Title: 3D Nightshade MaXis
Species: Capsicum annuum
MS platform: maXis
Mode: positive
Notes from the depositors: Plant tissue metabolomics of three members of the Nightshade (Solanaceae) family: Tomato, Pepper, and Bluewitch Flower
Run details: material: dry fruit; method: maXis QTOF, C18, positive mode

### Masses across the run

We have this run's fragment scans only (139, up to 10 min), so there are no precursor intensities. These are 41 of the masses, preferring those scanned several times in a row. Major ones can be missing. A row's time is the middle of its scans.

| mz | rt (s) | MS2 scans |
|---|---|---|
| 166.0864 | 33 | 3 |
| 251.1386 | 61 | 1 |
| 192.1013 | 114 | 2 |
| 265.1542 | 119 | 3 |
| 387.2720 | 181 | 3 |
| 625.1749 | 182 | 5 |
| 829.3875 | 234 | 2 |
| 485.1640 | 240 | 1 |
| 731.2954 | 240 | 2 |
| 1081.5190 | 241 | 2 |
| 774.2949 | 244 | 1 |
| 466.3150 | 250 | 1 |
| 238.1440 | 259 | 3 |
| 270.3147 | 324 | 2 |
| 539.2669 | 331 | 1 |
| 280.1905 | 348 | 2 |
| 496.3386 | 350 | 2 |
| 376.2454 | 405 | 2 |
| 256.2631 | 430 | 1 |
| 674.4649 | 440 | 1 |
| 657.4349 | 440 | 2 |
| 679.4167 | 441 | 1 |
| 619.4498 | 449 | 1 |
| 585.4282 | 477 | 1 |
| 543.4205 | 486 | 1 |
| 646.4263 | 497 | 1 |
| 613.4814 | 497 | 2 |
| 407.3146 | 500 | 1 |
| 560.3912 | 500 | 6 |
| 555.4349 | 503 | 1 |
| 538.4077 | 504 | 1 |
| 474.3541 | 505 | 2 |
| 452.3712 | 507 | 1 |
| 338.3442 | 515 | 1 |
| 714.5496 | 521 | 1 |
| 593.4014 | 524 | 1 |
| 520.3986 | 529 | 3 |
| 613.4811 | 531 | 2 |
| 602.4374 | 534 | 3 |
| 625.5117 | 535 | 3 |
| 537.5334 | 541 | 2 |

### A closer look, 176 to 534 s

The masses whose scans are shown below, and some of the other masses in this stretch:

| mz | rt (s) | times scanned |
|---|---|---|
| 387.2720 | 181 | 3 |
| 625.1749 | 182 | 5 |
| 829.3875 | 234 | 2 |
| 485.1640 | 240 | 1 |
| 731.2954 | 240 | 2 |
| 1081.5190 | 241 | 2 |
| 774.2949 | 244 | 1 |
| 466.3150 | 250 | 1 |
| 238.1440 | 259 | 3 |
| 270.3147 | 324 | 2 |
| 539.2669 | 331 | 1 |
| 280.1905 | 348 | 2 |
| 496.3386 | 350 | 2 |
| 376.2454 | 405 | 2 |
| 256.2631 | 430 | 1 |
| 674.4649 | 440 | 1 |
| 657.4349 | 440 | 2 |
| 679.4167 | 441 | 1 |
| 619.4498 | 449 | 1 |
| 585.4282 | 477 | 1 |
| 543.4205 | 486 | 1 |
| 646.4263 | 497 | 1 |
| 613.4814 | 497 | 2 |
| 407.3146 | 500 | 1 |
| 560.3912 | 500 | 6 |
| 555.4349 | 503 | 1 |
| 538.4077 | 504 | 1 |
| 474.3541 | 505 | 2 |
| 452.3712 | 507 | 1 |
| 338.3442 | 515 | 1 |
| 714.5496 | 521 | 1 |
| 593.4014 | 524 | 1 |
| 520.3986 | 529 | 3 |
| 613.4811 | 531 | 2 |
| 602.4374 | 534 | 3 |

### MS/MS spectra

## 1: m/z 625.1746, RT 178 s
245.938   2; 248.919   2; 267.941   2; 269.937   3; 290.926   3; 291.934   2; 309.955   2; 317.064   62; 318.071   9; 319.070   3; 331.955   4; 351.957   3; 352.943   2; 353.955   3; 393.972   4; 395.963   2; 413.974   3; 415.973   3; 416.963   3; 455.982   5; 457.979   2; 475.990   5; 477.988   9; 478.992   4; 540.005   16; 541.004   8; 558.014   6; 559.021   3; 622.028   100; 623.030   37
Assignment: Composition C28H33O16+; not identified further. Much of the strong signal is not assigned to this ion.

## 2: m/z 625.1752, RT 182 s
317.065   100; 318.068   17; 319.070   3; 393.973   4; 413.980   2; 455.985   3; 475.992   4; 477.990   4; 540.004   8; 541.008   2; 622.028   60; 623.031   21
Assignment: Composition C28H33O16+; not identified further.
Peak formulas, by exact mass: m/z 317.065 C16H13O7+

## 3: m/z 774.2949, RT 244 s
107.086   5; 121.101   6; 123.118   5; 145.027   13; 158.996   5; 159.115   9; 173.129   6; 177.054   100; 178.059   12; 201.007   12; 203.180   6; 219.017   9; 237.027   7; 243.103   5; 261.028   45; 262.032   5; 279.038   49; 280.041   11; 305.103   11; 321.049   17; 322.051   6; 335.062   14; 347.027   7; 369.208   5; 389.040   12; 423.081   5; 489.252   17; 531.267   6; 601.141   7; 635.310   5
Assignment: Best ion formula, uncertain: C38H48NO16+.
Peak formulas, by exact mass: m/z 107.086 C8H11+; m/z 121.101 C9H13+; m/z 123.118 C9H15+; m/z 145.027 C9H5O2+; m/z 177.054 C10H9O3+; m/z 203.180 C15H23+; m/z 243.103 C15H15O3+; m/z 305.103 C16H17O6+; m/z 335.062 C12H15O11+; m/z 369.208 C23H29O4+

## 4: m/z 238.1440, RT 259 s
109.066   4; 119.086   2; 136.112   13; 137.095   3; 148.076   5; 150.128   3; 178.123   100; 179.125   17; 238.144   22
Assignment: Ion C13H20NO3+, likely [M+H]+ of C13H19NO3; structure open.
Peak formulas, by exact mass: m/z 109.066 C7H9O+; m/z 136.112 C9H14N+; m/z 148.076 C9H10NO+ (C4H10O2 lost); m/z 178.123 C11H16NO+ (C2H4O2 lost); m/z 238.144 C13H20NO3+ (precursor)

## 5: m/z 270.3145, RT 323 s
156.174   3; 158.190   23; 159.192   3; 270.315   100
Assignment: Likely Dimethyldioctylammonium, CCCCCCCC[N+](C)(C)CCCCCCCC (C18H40N, [M]+). Class: Organonitrogen compounds.
Peak formulas, by exact mass: m/z 156.174 C10H22N+; m/z 158.190 C10H24N+; m/z 270.315 C18H40N+ (precursor)
Ranked candidates for C18H40N [M]+: 0.83 Dimethyldioctylammonium, CCCCCCCC[N+](C)(C)CCCCCCCC; 0.17 something else

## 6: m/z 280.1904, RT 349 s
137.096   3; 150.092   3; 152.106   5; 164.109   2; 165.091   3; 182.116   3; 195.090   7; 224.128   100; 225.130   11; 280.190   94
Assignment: Ion C16H26NO3+, likely [M+H]+ of C16H25NO3; structure open.
Peak formulas, by exact mass: m/z 152.106 C9H14NO+; m/z 224.128 C12H18NO3+ (C4H8 lost); m/z 280.190 C16H26NO3+ (precursor)

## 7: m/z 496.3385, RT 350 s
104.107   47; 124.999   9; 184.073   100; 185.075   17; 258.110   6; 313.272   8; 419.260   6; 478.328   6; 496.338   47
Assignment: LPC 16:0, C24H50NO7P, [M+H]+; lysophosphatidylcholine by its class-specific fragments.
Peak formulas, by exact mass: m/z 104.107 C5H14NO+; m/z 124.999 C2H6O4P+; m/z 184.073 C5H15NO4P+; m/z 258.110 C8H21NO6P+; m/z 313.272 C19H37O3+; m/z 478.328 C24H49NO6P+ (H2O lost); m/z 496.338 C24H51NO7P+ (precursor)

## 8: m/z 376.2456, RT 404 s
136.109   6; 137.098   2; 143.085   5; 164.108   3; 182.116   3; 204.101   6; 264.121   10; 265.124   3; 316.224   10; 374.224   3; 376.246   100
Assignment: Ion C20H35NNaO4+, likely [M+Na]+ of C20H35NO4; structure open.
Peak formulas, by exact mass: m/z 136.109 C7H15NNa+; m/z 143.085 C11H11+; m/z 164.108 C10H14NO+; m/z 204.101 C12H14NO2+; m/z 264.121 C12H19NNaO4+; m/z 316.224 C18H31NNaO2+ (C2H4O2 lost); m/z 376.246 C20H35NNaO4+ (precursor)

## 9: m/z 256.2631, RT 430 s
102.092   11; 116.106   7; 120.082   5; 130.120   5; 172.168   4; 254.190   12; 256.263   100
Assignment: Ion C16H34NO+, likely [M+H]+ of C16H33NO; structure open.
Peak formulas, by exact mass: m/z 102.092 C5H12NO+; m/z 116.106 C6H14NO+; m/z 172.168 C10H22NO+ (C6H12 lost); m/z 256.263 C16H34NO+ (precursor)
Ranked candidates for C16H33NO [M+H]+: 0.16 N-hexyldecanamide, CCCCCCCCCC(=O)NCCCCCC; 0.13 N-undecylpentanamide, CCCCCCCCCCCNC(=O)CCCC; 0.08 N-(9-methyldecyl)pentanamide, CCCCC(=O)NCCCCCCCCC(C)C; 0.63 something else

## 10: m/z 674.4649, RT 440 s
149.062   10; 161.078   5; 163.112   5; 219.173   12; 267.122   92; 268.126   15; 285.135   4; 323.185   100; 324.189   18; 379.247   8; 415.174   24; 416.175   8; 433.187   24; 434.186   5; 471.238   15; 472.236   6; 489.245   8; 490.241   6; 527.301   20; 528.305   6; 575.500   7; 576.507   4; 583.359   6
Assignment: Likely CC(C)(C)c1cc(CCC(=O)OCC(CO)(CO)COC(=O)CCc2cc(C(C)(C)C)c(O)c(C(C)(C)C)c2)cc(C(C)(C)C)c1O (C39H60O8, [M+NH4]+).
Peak formulas, by exact mass: m/z 163.112 C11H15O+; m/z 219.173 C15H23O+ (*Cc1cc(C(C)(C)C)c(O)c(C(C)(C)C)c1); m/z 267.122 C14H19O5+; m/z 285.135 C14H21O6+; m/z 323.185 C18H27O5+; m/z 379.247 C22H35O5+; m/z 433.187 C23H29O8+; m/z 489.245 C27H37O8+; m/z 490.241 C26H36NO8+
Ranked candidates for C39H60O8 [M+NH4]+: 0.75 CC(C)(C)c1cc(CCC(=O)OCC(CO)(CO)COC(=O)CCc2cc(C(C)(C)C)c(O)c(C(C)(C)C)c2)cc(C(C)(C)C)c1O; 0.25 something else

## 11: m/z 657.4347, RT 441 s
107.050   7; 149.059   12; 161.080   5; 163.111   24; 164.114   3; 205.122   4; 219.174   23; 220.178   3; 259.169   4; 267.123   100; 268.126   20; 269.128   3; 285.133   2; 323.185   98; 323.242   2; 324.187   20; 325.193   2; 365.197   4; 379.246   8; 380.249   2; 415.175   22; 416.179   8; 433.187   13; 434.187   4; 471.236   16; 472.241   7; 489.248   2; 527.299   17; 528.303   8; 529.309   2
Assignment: Appears at about the same time as scan 10, and the two masses fit one molecule, C39H60O8, as [M+NH4]+ there and [M+H]+ here. [M+H]+ of C39H60O8; best candidate, uncertain: CC(C)(C)c1cc(CCC(=O)OCC(CO)(CO)COC(=O)CCc2cc(C(C)(C)C)c(O)c(C(C)(C)C)c2)cc(C(C)(C)C)c1O.
Peak formulas, by exact mass: m/z 107.050 C7H7O+; m/z 149.059 C9H9O2+; m/z 161.080 C7H13O4+; m/z 163.111 C11H15O+; m/z 205.122 C13H17O2+; m/z 219.174 C15H23O+; m/z 259.169 C17H23O2+; m/z 267.123 C14H19O5+; m/z 323.185 C18H27O5+; m/z 379.246 C22H35O5+; m/z 415.175 C23H27O7+; m/z 433.187 C23H29O8+; m/z 471.236 C27H35O7+; m/z 527.299 C31H43O7+
Ranked candidates for C39H60O8 [M+H]+: 0.65 CC(C)(C)c1cc(CCC(=O)OCC(CO)(CO)COC(=O)CCc2cc(C(C)(C)C)c(O)c(C(C)(C)C)c2)cc(C(C)(C)C)c1O; 0.07 CC(C)(C)c1cc(CCC(=O)OCC(C)(COC(=O)CCc2cc(C(C)(C)C)c(O)c(C(C)(C)C)c2)C(O)O)cc(C(C)(C)C)c1O; 0.28 something else

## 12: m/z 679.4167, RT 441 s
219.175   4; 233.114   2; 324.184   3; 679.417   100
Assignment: Comes out with scan 10, and the two masses fit one molecule, C39H60O8, as [M+NH4]+ there and [M+Na]+ here. That would make the ion C39H60NaO8+.
Peak formulas, by exact mass: m/z 219.175 C15H23O+; m/z 233.114 C12H18NaO3+; m/z 679.417 C39H60NaO8+ (precursor)
Ranked candidates for C39H60O8 [M+Na]+: 0.40 CC(C)(C)c1cc(CCC(=O)OCC(CO)(CO)COC(=O)CCc2cc(C(C)(C)C)c(O)c(C(C)(C)C)c2)cc(C(C)(C)C)c1O; 0.60 something else

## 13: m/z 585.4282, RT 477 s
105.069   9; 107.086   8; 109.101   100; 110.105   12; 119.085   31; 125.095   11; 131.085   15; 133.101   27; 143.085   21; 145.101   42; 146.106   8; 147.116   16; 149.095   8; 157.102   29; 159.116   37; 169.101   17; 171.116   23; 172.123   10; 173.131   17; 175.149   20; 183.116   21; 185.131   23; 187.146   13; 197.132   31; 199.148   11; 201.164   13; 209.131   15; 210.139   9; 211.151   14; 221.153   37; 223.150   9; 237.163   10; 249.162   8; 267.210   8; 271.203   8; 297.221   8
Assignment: Ion C40H57O3+, likely [M+H]+ of C40H56O3; structure open.
Peak formulas, by exact mass: m/z 105.069 C8H9+; m/z 107.086 C8H11+; m/z 109.101 C8H13+; m/z 119.085 C9H11+; m/z 125.095 C8H13O+; m/z 131.085 C10H11+; m/z 133.101 C10H13+; m/z 143.085 C11H11+; m/z 145.101 C11H13+; m/z 147.116 C11H15+; m/z 149.095 C10H13O+; m/z 157.102 C12H13+; m/z 159.116 C12H15+; m/z 169.101 C13H13+; m/z 171.116 C13H15+; m/z 173.131 C13H17+; m/z 175.149 C13H19+; m/z 183.116 C14H15+; m/z 185.131 C14H17+; m/z 197.132 C15H17+; m/z 199.148 C15H19+; m/z 201.164 C15H21+; m/z 209.131 C16H17+; m/z 221.153 C14H21O2+; m/z 237.163 C18H21+; m/z 249.162 C19H21+; m/z 267.210 C20H27+; m/z 271.203 C19H27O+; m/z 297.221 C21H29O+
Ranked candidates for C40H56O3 [M+H]+: 0.24 Antheraxanthin, CC(C=CC=C(C)C=CC1=C(C)CC(O)CC1(C)C)=CC=CC=C(C)C=CC=C(C)C=CC12OC1(C)CC(O)CC2(C)C; 0.21 capsanthin, CC(C=CC=C(C)C=CC(=O)C1(C)CC(O)CC1(C)C)=CC=CC=C(C)C=CC=C(C)C=CC1=C(C)CC(O)CC1(C)C; 0.04 CC(=O)CCCC(C)(C)C(=O)C=CC(C)=CC=CC(C)=CC=CC=C(C)C=CC=C(C)C=CC12OC1(C)CCCC2(C)C; 0.51 something else

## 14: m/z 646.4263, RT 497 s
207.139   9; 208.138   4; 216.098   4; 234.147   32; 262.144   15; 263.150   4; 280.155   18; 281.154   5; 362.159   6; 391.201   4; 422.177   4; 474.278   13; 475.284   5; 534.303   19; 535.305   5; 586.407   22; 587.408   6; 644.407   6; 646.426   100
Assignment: Best ion formula, uncertain: C35H61NNaO8+. A better scan would help confirm this.
Peak formulas, by exact mass: m/z 207.139 C13H19O2+; m/z 262.144 C15H20NO3+; m/z 263.150 C12H23O6+; m/z 280.155 C15H22NO4+; m/z 281.154 C19H21O2+; m/z 362.159 C17H25NNaO6+; m/z 422.177 C19H29NNaO8+; m/z 474.278 C25H41NNaO6+; m/z 534.303 C27H45NNaO8+; m/z 586.407 C33H57NNaO6+ (C2H4O2 lost); m/z 646.426 C35H61NNaO8+ (precursor)

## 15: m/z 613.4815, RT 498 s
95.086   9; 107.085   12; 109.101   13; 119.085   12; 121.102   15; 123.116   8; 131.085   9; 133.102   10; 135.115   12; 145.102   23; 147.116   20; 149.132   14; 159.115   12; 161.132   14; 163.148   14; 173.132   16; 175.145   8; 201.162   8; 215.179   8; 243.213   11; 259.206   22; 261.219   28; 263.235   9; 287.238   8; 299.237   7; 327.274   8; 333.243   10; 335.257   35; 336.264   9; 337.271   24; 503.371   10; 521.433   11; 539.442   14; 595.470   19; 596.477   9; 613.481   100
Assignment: Ion C39H65O5+, likely [M+H]+ of C39H64O5; structure open. Class: Glycerolipids.
Peak formulas, by exact mass: m/z 95.086 C7H11+; m/z 107.085 C8H11+; m/z 109.101 C8H13+; m/z 119.085 C9H11+; m/z 121.102 C9H13+; m/z 123.116 C9H15+; m/z 131.085 C10H11+; m/z 133.102 C10H13+; m/z 145.102 C11H13+; m/z 147.116 C11H15+; m/z 149.132 C11H17+; m/z 161.132 C12H17+; m/z 163.148 C12H19+; m/z 173.132 C13H17+; m/z 215.179 C16H23+; m/z 243.213 C18H27+; m/z 259.206 C18H27O+; m/z 261.219 C18H29O+; m/z 263.235 C18H31O+; m/z 287.238 C20H31O+; m/z 299.237 C21H31O+; m/z 333.243 C21H33O3+; m/z 335.257 C21H35O3+; m/z 503.371 C31H51O5+; m/z 521.433 C36H57O2+ (C3H8O3 lost); m/z 539.442 C36H59O3+ (C3H6O2 lost); m/z 595.470 C39H63O4+ (H2O lost); m/z 613.481 C39H65O5+ (precursor)

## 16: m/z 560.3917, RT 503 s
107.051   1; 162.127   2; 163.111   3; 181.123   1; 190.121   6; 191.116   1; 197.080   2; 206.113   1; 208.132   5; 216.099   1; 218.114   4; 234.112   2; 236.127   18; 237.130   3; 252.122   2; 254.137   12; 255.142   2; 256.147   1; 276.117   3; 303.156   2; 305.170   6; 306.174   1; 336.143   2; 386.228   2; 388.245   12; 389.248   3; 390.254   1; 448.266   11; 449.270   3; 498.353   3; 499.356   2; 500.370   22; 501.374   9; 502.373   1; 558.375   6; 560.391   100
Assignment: Ion C31H55NNaO6+, likely [M+Na]+ of C31H55NO6; structure open.
Peak formulas, by exact mass: m/z 162.127 C11H16N+; m/z 163.111 C11H15O+; m/z 181.123 C11H17O2+; m/z 197.080 C10H13O4+; m/z 216.099 C11H15NNaO2+; m/z 218.114 C11H17NNaO2+; m/z 234.112 C13H16NO3+; m/z 303.156 C16H24NaO4+; m/z 305.170 C16H26NaO4+; m/z 336.143 C15H23NNaO6+; m/z 386.228 C21H33NNaO4+; m/z 388.245 C21H35NNaO4+; m/z 448.266 C23H39NNaO6+; m/z 498.353 C29H49NNaO4+ (C2H6O2 lost); m/z 500.370 C29H51NNaO4+ (C2H4O2 lost); m/z 560.391 C31H55NNaO6+ (precursor)

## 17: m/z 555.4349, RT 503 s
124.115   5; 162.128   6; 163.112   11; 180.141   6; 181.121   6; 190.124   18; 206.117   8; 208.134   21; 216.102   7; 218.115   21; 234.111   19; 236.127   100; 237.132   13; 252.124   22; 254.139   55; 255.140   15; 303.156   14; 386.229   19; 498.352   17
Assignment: Comes out with scan 16, and the two masses fit one molecule, C31H55NO6, as [M+Na]+ there and [M+NH4]+ here. The ion is then C31H59N2O6+.
Peak formulas, by exact mass: m/z 162.128 C11H16N+; m/z 163.112 C11H15O+; m/z 190.124 C12H16NO+; m/z 206.117 C12H16NO2+; m/z 208.134 C12H18NO2+; m/z 216.102 C13H14NO2+; m/z 234.111 C13H16NO3+; m/z 236.127 C13H18NO3+; m/z 252.124 C13H18NO4+; m/z 254.139 C13H20NO4+; m/z 303.156 C13H23N2O6+

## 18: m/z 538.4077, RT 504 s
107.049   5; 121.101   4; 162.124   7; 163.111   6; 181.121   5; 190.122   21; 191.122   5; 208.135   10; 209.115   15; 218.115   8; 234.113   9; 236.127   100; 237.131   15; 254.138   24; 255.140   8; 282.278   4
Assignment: Comes out with scan 16, and together they fit one molecule, C31H55NO6, as [M+Na]+ there and [M+H]+ here. So this ion is probably C31H56NO6+.
Peak formulas, by exact mass: m/z 107.049 C7H7O+; m/z 163.111 C11H15O+; m/z 181.121 C11H17O2+; m/z 190.122 C12H16NO+; m/z 234.113 C13H16NO3+; m/z 236.127 C13H18NO3+; m/z 254.138 C13H20NO4+; m/z 282.278 C18H36NO+

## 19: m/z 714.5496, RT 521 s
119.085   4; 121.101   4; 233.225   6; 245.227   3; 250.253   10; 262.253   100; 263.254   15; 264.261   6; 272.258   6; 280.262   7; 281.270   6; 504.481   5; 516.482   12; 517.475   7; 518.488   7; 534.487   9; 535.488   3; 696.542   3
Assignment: Tentatively the lipid HexCer 34:2;O3 (C40H75NO9, [M+H]+).
Peak formulas, by exact mass: m/z 233.225 C17H29+; m/z 250.253 C17H32N+; m/z 262.253 C18H32N+; m/z 272.258 C16H34NO2+; m/z 280.262 C18H34NO+; m/z 504.481 C33H62NO2+; m/z 517.475 C38H61+; m/z 534.487 C34H64NO3+

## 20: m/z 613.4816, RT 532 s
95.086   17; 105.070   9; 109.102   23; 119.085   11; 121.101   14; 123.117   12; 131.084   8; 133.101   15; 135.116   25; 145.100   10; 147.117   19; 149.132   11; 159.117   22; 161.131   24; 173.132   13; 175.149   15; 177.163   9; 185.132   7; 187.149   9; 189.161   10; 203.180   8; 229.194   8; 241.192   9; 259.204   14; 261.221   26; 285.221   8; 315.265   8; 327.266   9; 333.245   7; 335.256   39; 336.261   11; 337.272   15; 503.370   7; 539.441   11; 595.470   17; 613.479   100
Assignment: Ion C39H65O5+, likely [M+H]+ of C39H64O5; structure open.
Peak formulas, by exact mass: m/z 95.086 C7H11+; m/z 105.070 C8H9+; m/z 109.102 C8H13+; m/z 119.085 C9H11+; m/z 121.101 C9H13+; m/z 123.117 C9H15+; m/z 131.084 C10H11+; m/z 133.101 C10H13+; m/z 135.116 C10H15+; m/z 145.100 C11H13+; m/z 147.117 C11H15+; m/z 149.132 C11H17+; m/z 159.117 C12H15+; m/z 161.131 C12H17+; m/z 173.132 C13H17+; m/z 175.149 C13H19+; m/z 177.163 C13H21+; m/z 185.132 C14H17+; m/z 187.149 C14H19+; m/z 203.180 C15H23+; m/z 229.194 C17H25+; m/z 259.204 C18H27O+; m/z 261.221 C18H29O+; m/z 285.221 C20H29O+; m/z 315.265 C22H35O+; m/z 327.266 C23H35O+; m/z 333.245 C21H33O3+; m/z 335.256 C21H35O3+; m/z 337.272 C21H37O3+; m/z 503.370 C31H51O5+; m/z 539.441 C36H59O3+ (C3H6O2 lost); m/z 595.470 C39H63O4+ (H2O lost); m/z 613.479 C39H65O5+ (precursor)

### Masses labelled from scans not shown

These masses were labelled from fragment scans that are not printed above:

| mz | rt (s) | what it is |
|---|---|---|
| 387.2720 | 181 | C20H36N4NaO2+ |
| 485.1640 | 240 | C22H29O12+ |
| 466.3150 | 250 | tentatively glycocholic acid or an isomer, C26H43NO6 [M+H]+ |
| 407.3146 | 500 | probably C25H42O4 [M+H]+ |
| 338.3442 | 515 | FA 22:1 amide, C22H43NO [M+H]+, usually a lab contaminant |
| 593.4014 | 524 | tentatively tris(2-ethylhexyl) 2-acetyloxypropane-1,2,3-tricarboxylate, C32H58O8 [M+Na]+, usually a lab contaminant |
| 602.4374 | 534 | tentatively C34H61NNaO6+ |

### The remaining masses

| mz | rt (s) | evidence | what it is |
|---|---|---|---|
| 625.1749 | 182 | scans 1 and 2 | probably C28H33O16+ (the spectrum may be mixed) |
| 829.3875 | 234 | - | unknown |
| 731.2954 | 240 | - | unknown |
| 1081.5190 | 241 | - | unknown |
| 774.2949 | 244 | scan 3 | tentatively C38H48NO16+ |
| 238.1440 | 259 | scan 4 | probably C13H19NO3 [M+H]+ |
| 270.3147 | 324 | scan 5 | likely Dimethyldioctylammonium, C18H40N [M]+, usually a lab contaminant |
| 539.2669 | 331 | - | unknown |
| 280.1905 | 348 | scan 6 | probably C16H25NO3 [M+H]+ |
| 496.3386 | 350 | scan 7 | LPC 16:0, C24H50NO7P [M+H]+ |
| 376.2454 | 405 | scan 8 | probably C20H35NO4 [M+Na]+ |
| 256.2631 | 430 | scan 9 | probably C16H33NO [M+H]+ |
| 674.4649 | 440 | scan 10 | likely CC(C)(C)c1cc(CCC(=O)OCC(CO)(CO)COC(=O)CCc2cc(C(C)(C)C)c(O)c(C(C)(C)C)c2)cc(C(C)(C)C)c1O, C39H60O8 [M+NH4]+, usually a lab contaminant |
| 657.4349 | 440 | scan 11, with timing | probably [M+H]+ of the molecule that gives 674.4649 (C39H60O8), usually a lab contaminant |
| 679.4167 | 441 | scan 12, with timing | probably [M+Na]+ of the molecule that gives 674.4649 (C39H60O8), usually a lab contaminant |
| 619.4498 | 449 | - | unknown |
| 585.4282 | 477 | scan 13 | probably C40H56O3 [M+H]+ |
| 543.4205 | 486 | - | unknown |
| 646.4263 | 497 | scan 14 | tentatively C35H61NNaO8+ |
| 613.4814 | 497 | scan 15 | probably C39H64O5 [M+H]+ |
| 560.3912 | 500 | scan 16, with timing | probably [M+Na]+ of the molecule that gives 555.4349 (C31H55NO6) |
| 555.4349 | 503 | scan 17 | probably C31H55NO6 [M+NH4]+ |
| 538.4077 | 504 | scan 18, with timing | probably [M+H]+ of the molecule that gives 555.4349 (C31H55NO6) |
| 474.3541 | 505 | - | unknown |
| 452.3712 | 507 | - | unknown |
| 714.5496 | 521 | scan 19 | tentatively HexCer 34:2;O3, C40H75NO9 [M+H]+ |
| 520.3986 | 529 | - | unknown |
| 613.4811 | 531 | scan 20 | probably C39H64O5 [M+H]+ |

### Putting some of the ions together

- At 440 s, 3 masses probably come from one molecule, likely CC(C)(C)c1cc(CCC(=O)OCC(CO)(CO)COC(=O)CCc2cc(C(C)(C)C)c(O)c(C(C)(C)C)c2)cc(C(C)(C)C)c1O (C39H60O8), usually a lab contaminant: 674.4649 [M+NH4]+, 657.4349 [M+H]+ and 679.4167 [M+Na]+.
- At 503 s, 3 masses probably come from one molecule, C31H55NO6: 555.4349 [M+NH4]+, 538.4077 [M+H]+ and 560.3912 [M+Na]+.